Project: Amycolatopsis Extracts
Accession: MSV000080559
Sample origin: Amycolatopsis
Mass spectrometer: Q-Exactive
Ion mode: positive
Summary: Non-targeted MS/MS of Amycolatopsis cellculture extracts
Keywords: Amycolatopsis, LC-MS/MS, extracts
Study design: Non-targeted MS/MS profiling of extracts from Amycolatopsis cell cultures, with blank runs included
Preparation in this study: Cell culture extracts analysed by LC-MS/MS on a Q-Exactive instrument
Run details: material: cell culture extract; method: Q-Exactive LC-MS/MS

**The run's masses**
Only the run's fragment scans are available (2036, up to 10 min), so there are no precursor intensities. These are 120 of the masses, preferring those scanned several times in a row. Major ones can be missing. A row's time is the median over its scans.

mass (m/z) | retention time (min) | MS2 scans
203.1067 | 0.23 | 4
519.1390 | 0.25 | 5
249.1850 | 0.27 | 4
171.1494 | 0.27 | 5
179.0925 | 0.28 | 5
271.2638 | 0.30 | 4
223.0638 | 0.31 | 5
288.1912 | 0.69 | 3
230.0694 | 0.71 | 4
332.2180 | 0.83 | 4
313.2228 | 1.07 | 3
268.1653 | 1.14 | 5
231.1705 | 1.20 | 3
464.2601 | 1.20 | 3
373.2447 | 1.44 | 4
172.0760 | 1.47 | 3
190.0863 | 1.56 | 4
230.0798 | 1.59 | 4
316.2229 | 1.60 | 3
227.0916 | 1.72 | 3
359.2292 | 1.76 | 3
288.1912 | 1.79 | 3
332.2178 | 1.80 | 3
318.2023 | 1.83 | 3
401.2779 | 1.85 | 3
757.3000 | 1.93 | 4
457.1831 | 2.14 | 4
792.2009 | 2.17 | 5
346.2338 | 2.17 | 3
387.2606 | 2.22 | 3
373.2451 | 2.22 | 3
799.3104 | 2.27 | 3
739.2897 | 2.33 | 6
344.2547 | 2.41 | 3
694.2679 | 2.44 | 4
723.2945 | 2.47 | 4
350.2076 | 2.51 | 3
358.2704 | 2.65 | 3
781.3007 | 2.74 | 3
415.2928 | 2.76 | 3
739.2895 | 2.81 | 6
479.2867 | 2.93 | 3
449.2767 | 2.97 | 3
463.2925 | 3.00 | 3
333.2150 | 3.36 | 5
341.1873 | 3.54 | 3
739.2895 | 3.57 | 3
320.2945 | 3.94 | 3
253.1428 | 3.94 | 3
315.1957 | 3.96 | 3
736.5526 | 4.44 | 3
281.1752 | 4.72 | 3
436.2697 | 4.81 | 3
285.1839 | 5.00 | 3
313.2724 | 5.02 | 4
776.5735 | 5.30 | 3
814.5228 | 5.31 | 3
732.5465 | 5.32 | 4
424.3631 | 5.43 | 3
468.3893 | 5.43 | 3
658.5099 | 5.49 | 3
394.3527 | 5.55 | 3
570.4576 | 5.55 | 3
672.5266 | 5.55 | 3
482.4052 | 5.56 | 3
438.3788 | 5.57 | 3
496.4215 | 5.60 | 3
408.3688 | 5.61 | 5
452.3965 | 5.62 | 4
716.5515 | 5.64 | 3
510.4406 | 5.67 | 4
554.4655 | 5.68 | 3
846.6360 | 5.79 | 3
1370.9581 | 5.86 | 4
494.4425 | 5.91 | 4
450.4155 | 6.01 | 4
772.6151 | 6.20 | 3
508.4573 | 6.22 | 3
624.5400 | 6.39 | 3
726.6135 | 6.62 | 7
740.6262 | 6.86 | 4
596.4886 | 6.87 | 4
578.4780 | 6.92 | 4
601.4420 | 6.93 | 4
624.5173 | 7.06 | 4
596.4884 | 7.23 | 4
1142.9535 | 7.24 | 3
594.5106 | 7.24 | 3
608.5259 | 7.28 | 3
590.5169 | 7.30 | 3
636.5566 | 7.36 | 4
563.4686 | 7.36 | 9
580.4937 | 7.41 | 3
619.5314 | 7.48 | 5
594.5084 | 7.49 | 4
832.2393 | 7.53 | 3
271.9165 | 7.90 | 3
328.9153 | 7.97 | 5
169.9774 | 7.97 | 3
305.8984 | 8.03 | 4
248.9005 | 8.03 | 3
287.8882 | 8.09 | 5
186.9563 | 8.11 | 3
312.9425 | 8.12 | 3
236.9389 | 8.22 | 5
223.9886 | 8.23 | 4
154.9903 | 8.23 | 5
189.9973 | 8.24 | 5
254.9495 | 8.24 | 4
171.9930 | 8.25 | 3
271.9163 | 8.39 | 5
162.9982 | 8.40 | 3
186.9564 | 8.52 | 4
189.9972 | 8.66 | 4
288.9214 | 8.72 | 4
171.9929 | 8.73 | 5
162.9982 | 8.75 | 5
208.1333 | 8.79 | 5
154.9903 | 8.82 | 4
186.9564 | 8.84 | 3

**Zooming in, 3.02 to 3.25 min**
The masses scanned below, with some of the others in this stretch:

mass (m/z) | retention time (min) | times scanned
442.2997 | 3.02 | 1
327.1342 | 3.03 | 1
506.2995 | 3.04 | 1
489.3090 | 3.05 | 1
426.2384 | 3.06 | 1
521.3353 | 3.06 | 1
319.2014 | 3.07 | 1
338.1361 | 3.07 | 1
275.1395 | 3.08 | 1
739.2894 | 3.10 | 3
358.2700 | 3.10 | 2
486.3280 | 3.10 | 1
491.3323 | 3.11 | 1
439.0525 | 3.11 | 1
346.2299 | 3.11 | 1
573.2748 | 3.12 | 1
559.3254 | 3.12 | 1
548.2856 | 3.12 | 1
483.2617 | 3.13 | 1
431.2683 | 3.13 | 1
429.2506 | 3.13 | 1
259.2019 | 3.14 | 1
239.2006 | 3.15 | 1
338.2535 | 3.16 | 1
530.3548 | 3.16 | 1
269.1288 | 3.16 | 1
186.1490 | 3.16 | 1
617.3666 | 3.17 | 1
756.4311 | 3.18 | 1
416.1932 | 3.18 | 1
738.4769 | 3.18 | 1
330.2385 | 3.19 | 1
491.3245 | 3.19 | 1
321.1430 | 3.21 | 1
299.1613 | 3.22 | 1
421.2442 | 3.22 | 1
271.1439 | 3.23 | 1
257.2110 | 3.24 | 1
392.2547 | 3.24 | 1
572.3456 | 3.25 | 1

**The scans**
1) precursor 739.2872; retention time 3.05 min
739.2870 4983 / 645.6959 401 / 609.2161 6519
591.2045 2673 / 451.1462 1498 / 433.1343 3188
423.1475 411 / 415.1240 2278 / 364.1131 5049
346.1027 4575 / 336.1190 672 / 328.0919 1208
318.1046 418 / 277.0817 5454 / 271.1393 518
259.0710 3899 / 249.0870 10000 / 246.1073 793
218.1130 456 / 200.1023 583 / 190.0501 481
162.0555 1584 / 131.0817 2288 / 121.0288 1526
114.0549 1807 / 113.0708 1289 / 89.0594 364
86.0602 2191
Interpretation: Tentatively Amychelin, O=CN(O)CCCC(NC(=O)C(CO)NC(=O)C(CO)NC(=O)C(CO)NC(=O)C1COC(c2ccccc2O)=N1)C(=O)NC1CCCN(O)C1=O or a related isomer (C30H42N8O14, [M+H]+).
Possible structures for C30H42N8O14 [M+H]+ (probability):
  Amychelin, O=CN(O)CCCC(NC(=O)C(CO)NC(=O)C(CO)NC(=O)C(CO)NC(=O)C1COC(c2ccccc2O)=N1)C(=O)NC1CCCN(O)C1=O: 42%
  none of these: 58%
Assigned peaks:
  739.2870 C30H43N8O14+ (precursor)
  591.2045 C25H31N6O11+
  346.1027 C16H16N3O6+
  277.0817 C13H13N2O5+
  259.0710 C13H11N2O4+
  249.0870 C12H13N2O4+
  218.1130 C8H16N3O4+
  200.1023 C8H14N3O3+
  190.0501 C10H8NO3+
  162.0555 C9H8NO2+
  131.0817 C5H11N2O2+
  121.0288 C7H5O2+
  114.0549 C5H8NO2+
  113.0708 C5H9N2O+
  86.0602 C4H8NO+

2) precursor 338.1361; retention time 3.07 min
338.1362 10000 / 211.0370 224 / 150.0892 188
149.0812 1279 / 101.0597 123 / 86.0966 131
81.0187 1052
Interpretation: Ion formula probably C18H21NNaO4+.
Assigned peaks:
  338.1362 C18H21NNaO4+ (precursor)
  211.0370 C11H8NaO3+
  150.0892 C7H13NNaO+
  149.0812 C6H13O4+
  101.0597 C5H9O2+
  86.0966 C5H12N+

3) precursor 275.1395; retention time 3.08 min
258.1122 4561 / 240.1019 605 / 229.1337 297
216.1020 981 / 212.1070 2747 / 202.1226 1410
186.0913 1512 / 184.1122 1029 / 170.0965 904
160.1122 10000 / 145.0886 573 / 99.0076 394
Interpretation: C15H19N2O3+; most likely C15H18N2O3 as [M+H]+. No structure assigned.
Assigned peaks:
  258.1122 C15H16NO3+
  240.1019 C15H14NO2+
  216.1020 C13H14NO2+
  212.1070 C14H14NO+
  202.1226 C13H16NO+
  186.0913 C12H12NO+
  184.1122 C13H14N+
  170.0965 C12H12N+
  160.1122 C11H14N+

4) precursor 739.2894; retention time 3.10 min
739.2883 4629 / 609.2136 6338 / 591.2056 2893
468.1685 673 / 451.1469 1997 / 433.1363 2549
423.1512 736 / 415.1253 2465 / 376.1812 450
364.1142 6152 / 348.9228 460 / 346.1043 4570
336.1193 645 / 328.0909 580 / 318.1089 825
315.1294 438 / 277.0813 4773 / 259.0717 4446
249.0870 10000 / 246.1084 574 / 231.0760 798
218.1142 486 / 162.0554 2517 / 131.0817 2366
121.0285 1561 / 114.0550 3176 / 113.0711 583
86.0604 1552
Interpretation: Tentatively Amychelin, O=CN(O)CCCC(NC(=O)C(CO)NC(=O)C(CO)NC(=O)C(CO)NC(=O)C1COC(c2ccccc2O)=N1)C(=O)NC1CCCN(O)C1=O or a related isomer (C30H42N8O14, [M+H]+).
Possible structures for C30H42N8O14 [M+H]+ (probability):
  Amychelin, O=CN(O)CCCC(NC(=O)C(CO)NC(=O)C(CO)NC(=O)C(CO)NC(=O)C1COC(c2ccccc2O)=N1)C(=O)NC1CCCN(O)C1=O: 42%
  none of these: 58%
Assigned peaks:
  739.2883 C30H43N8O14+ (precursor)
  468.1685 C14H26N7O11+
  277.0813 C13H13N2O5+
  249.0870 C12H13N2O4+
  246.1084 C9H16N3O5+
  231.0760 C12H11N2O3+
  162.0554 C9H8NO2+
  131.0817 C5H11N2O2+
  121.0285 C7H5O2+
  114.0550 C5H8NO2+
  113.0711 C5H9N2O+
  86.0604 C4H8NO+

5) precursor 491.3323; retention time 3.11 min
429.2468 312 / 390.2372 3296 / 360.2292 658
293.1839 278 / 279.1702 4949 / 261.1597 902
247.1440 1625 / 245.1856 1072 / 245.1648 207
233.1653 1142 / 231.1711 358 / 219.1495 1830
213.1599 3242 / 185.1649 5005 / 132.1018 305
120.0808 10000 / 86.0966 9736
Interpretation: Low-mass fragments fit 120.0808 C8H10N+, 86.0966 C5H12N+. Formula: undetermined. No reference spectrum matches.

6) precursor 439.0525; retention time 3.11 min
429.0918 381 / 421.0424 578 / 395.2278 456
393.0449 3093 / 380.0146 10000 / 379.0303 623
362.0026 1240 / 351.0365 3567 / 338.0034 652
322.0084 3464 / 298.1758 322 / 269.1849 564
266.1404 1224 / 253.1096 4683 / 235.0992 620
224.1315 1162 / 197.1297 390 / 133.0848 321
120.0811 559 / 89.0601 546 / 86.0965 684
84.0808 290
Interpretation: Low-mass fragments fit 120.0811 C8H10N+, 89.0601 C4H9O2+, 86.0965 C5H12N+. Formula: undetermined. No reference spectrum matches.

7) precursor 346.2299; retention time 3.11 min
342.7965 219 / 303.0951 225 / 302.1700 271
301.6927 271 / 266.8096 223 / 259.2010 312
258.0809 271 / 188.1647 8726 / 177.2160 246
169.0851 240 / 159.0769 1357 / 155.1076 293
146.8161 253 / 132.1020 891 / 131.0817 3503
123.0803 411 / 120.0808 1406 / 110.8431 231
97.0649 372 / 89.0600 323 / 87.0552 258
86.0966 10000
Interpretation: Low-mass fragments fit 131.0817 C5H11N2O2+, 120.0808 C8H10N+, 86.0966 C5H12N+. Formula: undetermined. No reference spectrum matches.

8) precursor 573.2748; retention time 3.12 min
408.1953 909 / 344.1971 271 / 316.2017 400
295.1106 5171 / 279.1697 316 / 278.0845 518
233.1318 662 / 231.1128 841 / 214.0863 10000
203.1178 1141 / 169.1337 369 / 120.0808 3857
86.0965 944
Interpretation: Ion formula probably C29H41N4O6S+.
Assigned peaks:
  278.0845 C14H16NO3S+
  231.1128 C13H15N2O2+
  203.1178 C12H15N2O+
  120.0808 C8H10N+
  86.0965 C5H12N+

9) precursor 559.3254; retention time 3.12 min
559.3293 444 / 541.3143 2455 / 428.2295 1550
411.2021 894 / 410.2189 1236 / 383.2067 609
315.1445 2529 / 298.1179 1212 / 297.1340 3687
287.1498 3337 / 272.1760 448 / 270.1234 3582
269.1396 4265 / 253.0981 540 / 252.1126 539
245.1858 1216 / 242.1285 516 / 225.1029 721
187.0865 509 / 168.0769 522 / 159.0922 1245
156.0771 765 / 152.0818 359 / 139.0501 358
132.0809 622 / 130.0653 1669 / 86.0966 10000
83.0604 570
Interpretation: C28H43N6O6+; most likely C28H42N6O6 as [M+H]+. No structure assigned. Likely class: Polypeptides.
Possible structures for C28H42N6O6 [M+H]+ (probability):
  CC(C)CC(NC(=O)C(CC(C)C)NC(=O)C(Cc1c[nH]c2ccccc12)NC(=O)C(N)CCC(N)=O)C(=O)O (in silico): 7%
  CCC(C)C(NC(=O)C(CC(C)C)NC(=O)C(Cc1c[nH]c2ccccc12)NC(=O)C(N)CCC(N)=O)C(=O)O (in silico): 3%
  CCC(C)C(NC(=O)C(Cc1c[nH]c2ccccc12)NC(=O)C(N)CCC(N)=O)C(=O)NC(CC(C)C)C(=O)O (in silico): 3%
  none of these: 87%
Assigned peaks:
  559.3293 C28H43N6O6+ (precursor)
  541.3143 C28H41N6O5+
  428.2295 C22H30N5O4+
  411.2021 C22H27N4O4+
  410.2189 C22H28N5O3+
  383.2067 C21H27N4O3+
  315.1445 C16H19N4O3+
  298.1179 C16H16N3O3+
  272.1760 C16H22N3O+
  270.1234 C15H16N3O2+
  253.0981 C15H13N2O2+
  252.1126 C15H14N3O+
  245.1858 C12H25N2O3+
  242.1285 C14H16N3O+
  225.1029 C14H13N2O+
  187.0865 C11H11N2O+
  168.0769 C7H10N3O2+
  159.0922 C10H11N2+
  156.0771 C6H10N3O2+
  132.0809 C9H10N+
  130.0653 C9H8N+
  86.0966 C5H12N+
  83.0604 C4H7N2+

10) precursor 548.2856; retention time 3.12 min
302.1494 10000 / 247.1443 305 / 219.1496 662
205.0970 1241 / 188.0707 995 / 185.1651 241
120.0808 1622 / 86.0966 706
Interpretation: Ion formula probably C30H38N5O5+.
Assigned peaks:
  302.1494 C16H20N3O3+
  219.1496 C13H19N2O+
  205.0970 C11H13N2O2+
  188.0707 C11H10NO2+
  120.0808 C8H10N+
  86.0966 C5H12N+

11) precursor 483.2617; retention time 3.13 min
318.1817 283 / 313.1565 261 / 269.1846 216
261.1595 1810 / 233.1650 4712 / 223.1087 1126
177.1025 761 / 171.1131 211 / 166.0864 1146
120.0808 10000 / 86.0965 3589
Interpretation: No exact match. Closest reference: PheGlyGlyPhe, NC(Cc1ccccc1)C(=O)NCC(=O)NCC(=O)NC(Cc1ccccc1)C(=O)O ([M+H]+ 427.1976), shifted by +56.0626 (+C4H8). Ion C26H35N4O5+, neutral C26H34N4O5. The formula is firmer than the structure.
Assigned peaks:
  318.1817 C17H24N3O3+
  261.1595 C15H21N2O2+
  233.1650 C14H21N2O+
  223.1087 C11H15N2O3+
  177.1025 C10H13N2O+
  171.1131 C8H15N2O2+
  166.0864 C9H12NO2+
  120.0808 C8H10N+

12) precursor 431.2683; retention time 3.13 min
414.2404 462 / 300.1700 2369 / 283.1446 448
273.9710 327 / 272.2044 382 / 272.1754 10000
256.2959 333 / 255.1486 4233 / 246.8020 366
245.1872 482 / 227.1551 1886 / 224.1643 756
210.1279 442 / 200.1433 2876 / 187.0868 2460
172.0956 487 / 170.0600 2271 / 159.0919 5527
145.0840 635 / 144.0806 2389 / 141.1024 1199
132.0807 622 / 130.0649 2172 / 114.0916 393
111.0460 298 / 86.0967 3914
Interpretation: Low-mass fragments fit 159.0919 C10H11N2+, 144.0806 C10H10N+, 141.1024 C7H13N2O+, 132.0807 C9H10N+, 130.0649 C9H8N+, 86.0967 C5H12N+. Formula: undetermined. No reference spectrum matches.

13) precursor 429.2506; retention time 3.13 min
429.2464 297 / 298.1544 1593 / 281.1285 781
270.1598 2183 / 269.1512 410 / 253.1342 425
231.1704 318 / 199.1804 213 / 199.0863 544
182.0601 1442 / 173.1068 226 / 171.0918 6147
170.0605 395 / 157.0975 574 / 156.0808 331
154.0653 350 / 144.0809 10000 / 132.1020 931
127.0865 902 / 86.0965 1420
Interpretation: Ranked ion formulas (unconfirmed): C23H33N4O4+ 0.59. If right, neutral C23H32N4O4, [M+H]+. If C23H33N4O4+: peaks explained: 298.1544 C17H20N3O2+, 281.1285 C17H17N2O2+, 270.1598 C16H20N3O+, 269.1512 C13H21N2O4+, 253.1342 C16H17N2O+, 199.0863 C12H11N2O+, 182.0601 C12H8NO+, 171.0918 C11H11N2+, 157.0975 C7H13N2O2+, 144.0809 C10H10N+, 132.1020 C6H14NO2+, 127.0865 C6H11N2O+, 86.0965 C5H12N+. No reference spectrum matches.

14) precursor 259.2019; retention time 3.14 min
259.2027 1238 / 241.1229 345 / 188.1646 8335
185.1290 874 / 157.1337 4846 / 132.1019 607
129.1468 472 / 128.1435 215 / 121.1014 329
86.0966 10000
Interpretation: C13H27N2O3+; most likely C13H26N2O3 as [M+H]+. No structure assigned. Likely class: Carboxylic acids and derivatives.
Assigned peaks:
  259.2027 C13H27N2O3+ (precursor)
  188.1646 C10H22NO2+
  185.1290 C9H17N2O2+
  157.1337 C8H17N2O+
  132.1019 C6H14NO2+
  86.0966 C5H12N+

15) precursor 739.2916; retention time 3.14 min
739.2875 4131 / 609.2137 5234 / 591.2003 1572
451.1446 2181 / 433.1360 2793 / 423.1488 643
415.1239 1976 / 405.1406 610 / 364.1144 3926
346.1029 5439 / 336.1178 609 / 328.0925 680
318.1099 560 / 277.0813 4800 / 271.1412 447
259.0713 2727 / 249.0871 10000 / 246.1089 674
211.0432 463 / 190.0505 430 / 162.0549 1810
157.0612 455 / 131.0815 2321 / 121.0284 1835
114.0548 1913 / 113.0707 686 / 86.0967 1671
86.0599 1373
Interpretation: Tentatively Amychelin, O=CN(O)CCCC(NC(=O)C(CO)NC(=O)C(CO)NC(=O)C(CO)NC(=O)C1COC(c2ccccc2O)=N1)C(=O)NC1CCCN(O)C1=O or a related isomer (C30H42N8O14, [M+H]+).
Possible structures for C30H42N8O14 [M+H]+ (probability):
  Amychelin, O=CN(O)CCCC(NC(=O)C(CO)NC(=O)C(CO)NC(=O)C(CO)NC(=O)C1COC(c2ccccc2O)=N1)C(=O)NC1CCCN(O)C1=O: 42%
  none of these: 58%
Assigned peaks:
  739.2875 C30H43N8O14+ (precursor)
  591.2003 C20H31N8O13+
  346.1029 C16H16N3O6+
  328.0925 C16H14N3O5+
  277.0813 C13H13N2O5+
  259.0713 C13H11N2O4+
  249.0871 C12H13N2O4+
  190.0505 C10H8NO3+
  162.0549 C9H8NO2+
  157.0612 C6H9N2O3+
  131.0815 C5H11N2O2+
  121.0284 C7H5O2+
  114.0548 C5H8NO2+
  113.0707 C5H9N2O+
  86.0967 C5H12N+
  86.0599 C4H8NO+

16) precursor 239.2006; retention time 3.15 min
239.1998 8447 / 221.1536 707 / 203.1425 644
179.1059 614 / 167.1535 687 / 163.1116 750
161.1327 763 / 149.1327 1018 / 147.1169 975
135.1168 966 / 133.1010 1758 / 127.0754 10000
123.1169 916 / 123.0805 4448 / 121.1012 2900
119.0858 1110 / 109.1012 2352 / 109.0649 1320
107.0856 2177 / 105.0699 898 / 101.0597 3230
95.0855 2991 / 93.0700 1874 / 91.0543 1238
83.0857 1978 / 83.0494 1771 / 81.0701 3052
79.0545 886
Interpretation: Ion formula C15H27O2+; adduct and structure open.
Assigned peaks:
  239.1998 C15H27O2+ (precursor)
  161.1327 C12H17+
  149.1327 C11H17+
  135.1168 C10H15+
  127.0754 C7H11O2+
  123.1169 C9H15+
  123.0805 C8H11O+
  121.1012 C9H13+
  119.0858 C9H11+
  109.1012 C8H13+
  109.0649 C7H9O+
  107.0856 C8H11+
  105.0699 C8H9+
  101.0597 C5H9O2+
  95.0855 C7H11+
  93.0700 C7H9+
  91.0543 C7H7+
  83.0857 C6H11+
  83.0494 C5H7O+
  81.0701 C6H9+
  79.0545 C6H7+

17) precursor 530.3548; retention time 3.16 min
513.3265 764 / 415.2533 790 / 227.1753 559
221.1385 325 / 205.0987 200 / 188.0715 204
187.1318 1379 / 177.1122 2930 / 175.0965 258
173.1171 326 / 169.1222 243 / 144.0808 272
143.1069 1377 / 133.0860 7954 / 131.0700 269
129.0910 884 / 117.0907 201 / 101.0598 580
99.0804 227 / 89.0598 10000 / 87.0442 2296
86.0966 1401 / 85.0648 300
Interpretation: C24H52NO11+; most likely C24H48O11 as [M+NH4]+. No structure assigned. Likely class: Organooxygen compounds.
Assigned peaks:
  513.3265 C24H49O11+
  415.2533 C18H39O10+
  177.1122 C8H17O4+
  143.1069 C8H15O2+
  133.0860 C6H13O3+
  129.0910 C7H13O2+
  101.0598 C5H9O2+
  89.0598 C4H9O2+
  87.0442 C4H7O2+

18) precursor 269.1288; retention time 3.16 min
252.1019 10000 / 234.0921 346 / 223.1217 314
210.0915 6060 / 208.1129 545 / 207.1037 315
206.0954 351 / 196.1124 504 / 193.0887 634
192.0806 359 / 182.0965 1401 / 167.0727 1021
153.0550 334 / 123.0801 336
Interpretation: C16H17N2O2+; most likely C16H16N2O2 as [M+H]+. No structure assigned.
Assigned peaks:
  252.1019 C16H14NO2+
  210.0915 C14H12NO+
  208.1129 C15H14N+
  196.1124 C14H14N+
  182.0965 C13H12N+
  167.0727 C12H9N+•

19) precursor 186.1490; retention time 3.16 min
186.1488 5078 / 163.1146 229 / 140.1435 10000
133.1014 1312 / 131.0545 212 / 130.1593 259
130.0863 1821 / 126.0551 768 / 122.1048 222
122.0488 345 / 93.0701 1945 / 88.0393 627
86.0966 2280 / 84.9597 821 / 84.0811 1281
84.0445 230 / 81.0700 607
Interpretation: Ion formula C10H20NO2+; adduct and structure open.
Assigned peaks:
  186.1488 C10H20NO2+ (precursor)
  140.1435 C9H18N+
  133.1014 C10H13+
  130.0863 C6H12NO2+
  93.0701 C7H9+
  88.0393 C3H6NO2+
  86.0966 C5H12N+
  84.0811 C5H10N+
  81.0700 C6H9+

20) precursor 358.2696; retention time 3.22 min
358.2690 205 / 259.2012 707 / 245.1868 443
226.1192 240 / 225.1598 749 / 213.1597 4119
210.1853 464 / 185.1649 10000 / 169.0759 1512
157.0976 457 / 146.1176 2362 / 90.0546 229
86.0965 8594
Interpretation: Tentatively Leu-Leu-Ile, CCC(C)C(NC(=O)C(CC(C)C)NC(=O)C(N)CC(C)C)C(=O)O or a related isomer (C18H35N3O4, [M+H]+).
Assigned peaks:
  358.2690 C18H36N3O4+ (precursor)
  259.2012 C13H27N2O3+
  245.1868 C12H25N2O3+
  225.1598 C12H21N2O2+
  213.1597 C11H21N2O2+
  210.1853 C13H24NO+
  185.1649 C10H21N2O+
  169.0759 C11H9N2+
  157.0976 C7H13N2O2+
  146.1176 C7H16NO2+
  86.0965 C5H12N+

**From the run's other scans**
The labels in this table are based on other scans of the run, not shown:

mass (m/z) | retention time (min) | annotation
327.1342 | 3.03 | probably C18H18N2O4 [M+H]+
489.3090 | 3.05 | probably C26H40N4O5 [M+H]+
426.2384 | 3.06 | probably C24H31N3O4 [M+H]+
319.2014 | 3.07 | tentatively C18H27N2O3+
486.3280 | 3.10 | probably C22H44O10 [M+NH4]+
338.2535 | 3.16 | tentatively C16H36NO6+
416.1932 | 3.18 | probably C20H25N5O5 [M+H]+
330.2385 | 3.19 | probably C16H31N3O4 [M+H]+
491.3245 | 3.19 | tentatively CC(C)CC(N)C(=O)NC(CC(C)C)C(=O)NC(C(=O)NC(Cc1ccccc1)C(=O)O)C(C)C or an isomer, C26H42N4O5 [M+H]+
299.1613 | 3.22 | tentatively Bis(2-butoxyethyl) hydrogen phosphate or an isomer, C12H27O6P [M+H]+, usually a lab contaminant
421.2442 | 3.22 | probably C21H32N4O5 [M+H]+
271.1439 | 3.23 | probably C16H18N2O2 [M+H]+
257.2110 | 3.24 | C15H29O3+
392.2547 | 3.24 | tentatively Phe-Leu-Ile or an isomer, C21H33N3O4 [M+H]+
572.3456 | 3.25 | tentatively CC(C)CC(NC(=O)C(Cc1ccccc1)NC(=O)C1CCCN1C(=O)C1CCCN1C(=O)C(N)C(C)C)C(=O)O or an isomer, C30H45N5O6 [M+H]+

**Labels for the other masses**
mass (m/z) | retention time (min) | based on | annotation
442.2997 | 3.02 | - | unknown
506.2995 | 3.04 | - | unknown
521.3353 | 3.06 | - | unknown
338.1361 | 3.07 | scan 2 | tentatively C18H21NNaO4+
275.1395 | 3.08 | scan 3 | probably C15H18N2O3 [M+H]+
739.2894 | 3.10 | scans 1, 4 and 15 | tentatively Amychelin or an isomer, C30H42N8O14 [M+H]+
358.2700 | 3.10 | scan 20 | tentatively Leu-Leu-Ile or an isomer, C18H35N3O4 [M+H]+
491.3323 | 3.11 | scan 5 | unknown
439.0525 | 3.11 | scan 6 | unknown
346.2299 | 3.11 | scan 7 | unknown
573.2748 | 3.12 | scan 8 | tentatively C29H41N4O6S+
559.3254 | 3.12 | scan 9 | probably C28H42N6O6 [M+H]+
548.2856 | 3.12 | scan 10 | tentatively C30H38N5O5+
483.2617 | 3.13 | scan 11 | probably C26H34N4O5 [M+H]+
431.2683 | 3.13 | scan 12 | unknown
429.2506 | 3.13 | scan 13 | unknown
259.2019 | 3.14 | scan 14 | probably C13H26N2O3 [M+H]+
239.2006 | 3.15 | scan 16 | C15H27O2+
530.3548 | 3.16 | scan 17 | probably C24H48O11 [M+NH4]+
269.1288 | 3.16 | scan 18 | probably C16H16N2O2 [M+H]+
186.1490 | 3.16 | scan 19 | C10H20NO2+
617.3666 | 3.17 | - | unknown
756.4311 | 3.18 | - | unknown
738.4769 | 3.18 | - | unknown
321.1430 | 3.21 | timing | probably [M+Na]+ of the molecule that gives 299.1613 (tentatively Bis(2-butoxyethyl) hydrogen phosphate or an isomer), usually a lab contaminant

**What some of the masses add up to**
- At 3.22 min, 2 masses probably come from one molecule, tentatively Bis(2-butoxyethyl) hydrogen phosphate or an isomer (C12H27O6P), usually a lab contaminant: 299.1613 [M+H]+ and 321.1430 [M+Na]+.